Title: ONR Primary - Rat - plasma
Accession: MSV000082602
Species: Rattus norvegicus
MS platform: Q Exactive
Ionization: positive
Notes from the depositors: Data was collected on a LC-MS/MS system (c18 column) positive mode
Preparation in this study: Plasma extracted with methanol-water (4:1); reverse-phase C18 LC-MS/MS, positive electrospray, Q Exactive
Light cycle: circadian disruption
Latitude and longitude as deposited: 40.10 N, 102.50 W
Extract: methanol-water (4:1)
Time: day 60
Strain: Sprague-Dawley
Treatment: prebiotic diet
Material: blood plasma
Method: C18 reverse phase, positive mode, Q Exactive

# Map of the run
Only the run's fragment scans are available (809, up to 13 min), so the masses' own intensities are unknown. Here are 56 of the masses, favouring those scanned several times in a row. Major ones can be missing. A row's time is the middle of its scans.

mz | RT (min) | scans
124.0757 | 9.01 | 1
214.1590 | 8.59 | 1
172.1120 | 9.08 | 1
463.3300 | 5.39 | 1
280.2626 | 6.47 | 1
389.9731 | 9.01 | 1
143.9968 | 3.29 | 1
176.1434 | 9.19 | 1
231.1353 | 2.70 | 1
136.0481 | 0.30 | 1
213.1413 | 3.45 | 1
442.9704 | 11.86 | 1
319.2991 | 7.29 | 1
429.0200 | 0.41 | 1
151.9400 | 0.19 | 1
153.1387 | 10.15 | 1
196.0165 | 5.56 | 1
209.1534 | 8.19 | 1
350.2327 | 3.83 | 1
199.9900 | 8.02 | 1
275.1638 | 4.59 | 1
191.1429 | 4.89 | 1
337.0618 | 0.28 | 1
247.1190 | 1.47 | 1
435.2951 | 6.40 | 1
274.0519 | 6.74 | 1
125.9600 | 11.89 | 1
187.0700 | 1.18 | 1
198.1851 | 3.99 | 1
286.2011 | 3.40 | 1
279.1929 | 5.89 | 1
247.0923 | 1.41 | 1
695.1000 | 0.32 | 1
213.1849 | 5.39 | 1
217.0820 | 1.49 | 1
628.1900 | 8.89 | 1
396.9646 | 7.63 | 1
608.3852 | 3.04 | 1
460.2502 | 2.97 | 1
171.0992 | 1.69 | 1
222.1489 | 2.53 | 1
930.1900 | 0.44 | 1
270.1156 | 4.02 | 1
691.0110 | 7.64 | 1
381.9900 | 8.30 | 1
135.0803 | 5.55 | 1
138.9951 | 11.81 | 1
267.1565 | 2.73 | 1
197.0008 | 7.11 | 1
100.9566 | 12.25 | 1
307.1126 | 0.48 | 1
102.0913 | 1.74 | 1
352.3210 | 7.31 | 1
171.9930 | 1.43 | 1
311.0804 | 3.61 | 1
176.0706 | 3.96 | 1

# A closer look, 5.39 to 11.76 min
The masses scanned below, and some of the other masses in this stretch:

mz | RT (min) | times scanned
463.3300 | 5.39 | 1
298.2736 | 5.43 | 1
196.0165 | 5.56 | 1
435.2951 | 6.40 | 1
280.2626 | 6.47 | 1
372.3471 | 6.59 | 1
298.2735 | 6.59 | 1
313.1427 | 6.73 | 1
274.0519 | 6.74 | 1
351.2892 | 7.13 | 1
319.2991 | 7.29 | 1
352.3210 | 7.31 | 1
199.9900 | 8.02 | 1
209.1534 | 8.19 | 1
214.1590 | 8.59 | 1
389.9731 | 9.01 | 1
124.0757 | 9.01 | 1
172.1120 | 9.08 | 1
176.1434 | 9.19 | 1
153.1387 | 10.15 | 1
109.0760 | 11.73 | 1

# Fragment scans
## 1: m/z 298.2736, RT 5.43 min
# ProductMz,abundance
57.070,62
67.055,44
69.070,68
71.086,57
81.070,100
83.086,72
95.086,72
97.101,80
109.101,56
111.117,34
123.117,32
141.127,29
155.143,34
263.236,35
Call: The ion is C18H36NO2+. Estimated probability 1.00.
Peaks: 57.070 = C4H9+ | 67.055 = C5H7+ | 69.070 = C5H9+ | 71.086 = C5H11+ | 81.070 = C6H9+ | 83.086 = C6H11+ | 95.086 = C7H11+ | 97.101 = C7H13+ | 109.101 = C8H13+ | 111.117 = C8H15+ | 123.117 = C9H15+ | 141.127 = C9H17O+ | 155.143 = C10H19O+

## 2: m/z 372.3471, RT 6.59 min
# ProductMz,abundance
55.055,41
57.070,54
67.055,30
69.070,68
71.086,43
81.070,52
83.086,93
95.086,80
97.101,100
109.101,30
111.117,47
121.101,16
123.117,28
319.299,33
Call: The ion is C22H46NO3+. Estimated probability 0.99.
Peaks: 55.055 = C4H7+ | 57.070 = C4H9+ | 67.055 = C5H7+ | 69.070 = C5H9+ | 71.086 = C5H11+ | 81.070 = C6H9+ | 83.086 = C6H11+ | 95.086 = C7H11+ | 97.101 = C7H13+ | 109.101 = C8H13+ | 111.117 = C8H15+ | 121.101 = C9H13+ | 123.117 = C9H15+ | 319.299 = C22H39O+ (loss of 2 H2O + NH3)

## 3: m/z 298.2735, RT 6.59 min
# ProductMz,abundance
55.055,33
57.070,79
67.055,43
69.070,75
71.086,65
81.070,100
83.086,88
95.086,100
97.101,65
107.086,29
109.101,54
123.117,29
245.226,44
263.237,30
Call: The ion is C18H36NO2+. Estimated probability 1.00.
Peaks: 55.055 = C4H7+ | 57.070 = C4H9+ | 67.055 = C5H7+ | 69.070 = C5H9+ | 71.086 = C5H11+ | 81.070 = C6H9+ | 83.086 = C6H11+ | 95.086 = C7H11+ | 97.101 = C7H13+ | 107.086 = C8H11+ | 109.101 = C8H13+ | 123.117 = C9H15+ | 245.226 = C18H29+ (loss of 2 H2O + NH3) | 263.237 = C18H31O+ (loss of H2O + NH3)

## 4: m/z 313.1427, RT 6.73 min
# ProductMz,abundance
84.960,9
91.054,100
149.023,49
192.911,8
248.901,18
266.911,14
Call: [M+H]+ of C19H20O4: Benzyl butyl phthalate, CCCCOC(=O)c1ccccc1C(=O)OCc1ccccc1, or an isomer much like it. Estimated probability 0.91. Likely class: Benzene and substituted derivatives.
Peaks: 91.054 = C7H7+ | 149.023 = C8H5O3+

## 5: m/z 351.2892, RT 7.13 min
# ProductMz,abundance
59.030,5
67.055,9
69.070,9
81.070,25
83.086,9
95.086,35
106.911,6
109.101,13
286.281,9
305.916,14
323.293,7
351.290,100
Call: The ion is C22H39O3+. Estimated probability 0.99.
Chance of each structure for C22H38O3 [M+H]+: Tornabeatin A, CCCCCCC=CCCCCCCCC=C1CC(C)(CO)OC1=O (0.11) | 3-octadec-14-enyloxolane-2,5-dione, CCCC=CCCCCCCCCCCCCCC1CC(=O)OC1=O (0.03) | none of these (0.86)
Peaks: 67.055 = C5H7+ | 69.070 = C5H9+ | 81.070 = C6H9+ | 83.086 = C6H11+ | 95.086 = C7H11+ | 109.101 = C8H13+ | 351.290 = C22H39O3+ (precursor)

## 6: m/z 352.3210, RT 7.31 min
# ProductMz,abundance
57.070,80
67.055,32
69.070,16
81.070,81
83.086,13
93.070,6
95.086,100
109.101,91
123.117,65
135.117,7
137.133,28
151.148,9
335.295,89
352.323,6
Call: Likely formula C22H38O2 ([M+NH4]+, ion C22H42NO2+). Estimated probability 0.90.
Peaks: 57.070 = C4H9+ | 67.055 = C5H7+ | 69.070 = C5H9+ | 81.070 = C6H9+ | 83.086 = C6H11+ | 93.070 = C7H9+ | 95.086 = C7H11+ | 109.101 = C8H13+ | 123.117 = C9H15+ | 135.117 = C10H15+ | 137.133 = C10H17+ | 151.148 = C11H19+ | 335.295 = C22H39O2+ (loss of NH3) | 352.323 = C22H42NO2+ (precursor)

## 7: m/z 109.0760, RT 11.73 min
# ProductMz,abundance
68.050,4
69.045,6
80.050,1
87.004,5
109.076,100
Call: The ion is C6H9N2+. Estimated probability 1.00.
Peaks: 68.050 = C4H6N+ (loss of C2H3N) | 69.045 = C3H5N2+ (loss of C3H4) | 80.050 = C5H6N+ (loss of CH3N) | 109.076 = C6H9N2+ (precursor)

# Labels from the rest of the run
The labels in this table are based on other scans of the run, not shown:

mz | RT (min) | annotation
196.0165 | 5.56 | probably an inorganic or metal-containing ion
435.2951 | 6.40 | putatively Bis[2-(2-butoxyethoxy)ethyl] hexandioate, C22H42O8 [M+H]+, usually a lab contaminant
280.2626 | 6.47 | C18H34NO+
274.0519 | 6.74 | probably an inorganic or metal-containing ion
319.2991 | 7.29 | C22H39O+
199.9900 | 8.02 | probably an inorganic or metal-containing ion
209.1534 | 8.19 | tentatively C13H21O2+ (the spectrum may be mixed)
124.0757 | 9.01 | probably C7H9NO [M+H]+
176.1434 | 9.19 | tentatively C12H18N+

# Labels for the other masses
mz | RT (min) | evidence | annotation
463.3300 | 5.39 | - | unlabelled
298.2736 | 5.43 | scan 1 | C18H36NO2+
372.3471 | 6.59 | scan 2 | C22H46NO3+
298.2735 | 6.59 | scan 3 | C18H36NO2+
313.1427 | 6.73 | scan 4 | Benzyl butyl phthalate or an isomer, C19H20O4 [M+H]+, usually a lab contaminant
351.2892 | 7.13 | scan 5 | C22H39O3+
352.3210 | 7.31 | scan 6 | probably C22H38O2 [M+NH4]+
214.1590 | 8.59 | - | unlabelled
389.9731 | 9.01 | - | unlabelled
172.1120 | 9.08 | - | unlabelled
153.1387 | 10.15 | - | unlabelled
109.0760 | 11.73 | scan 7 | C6H9N2+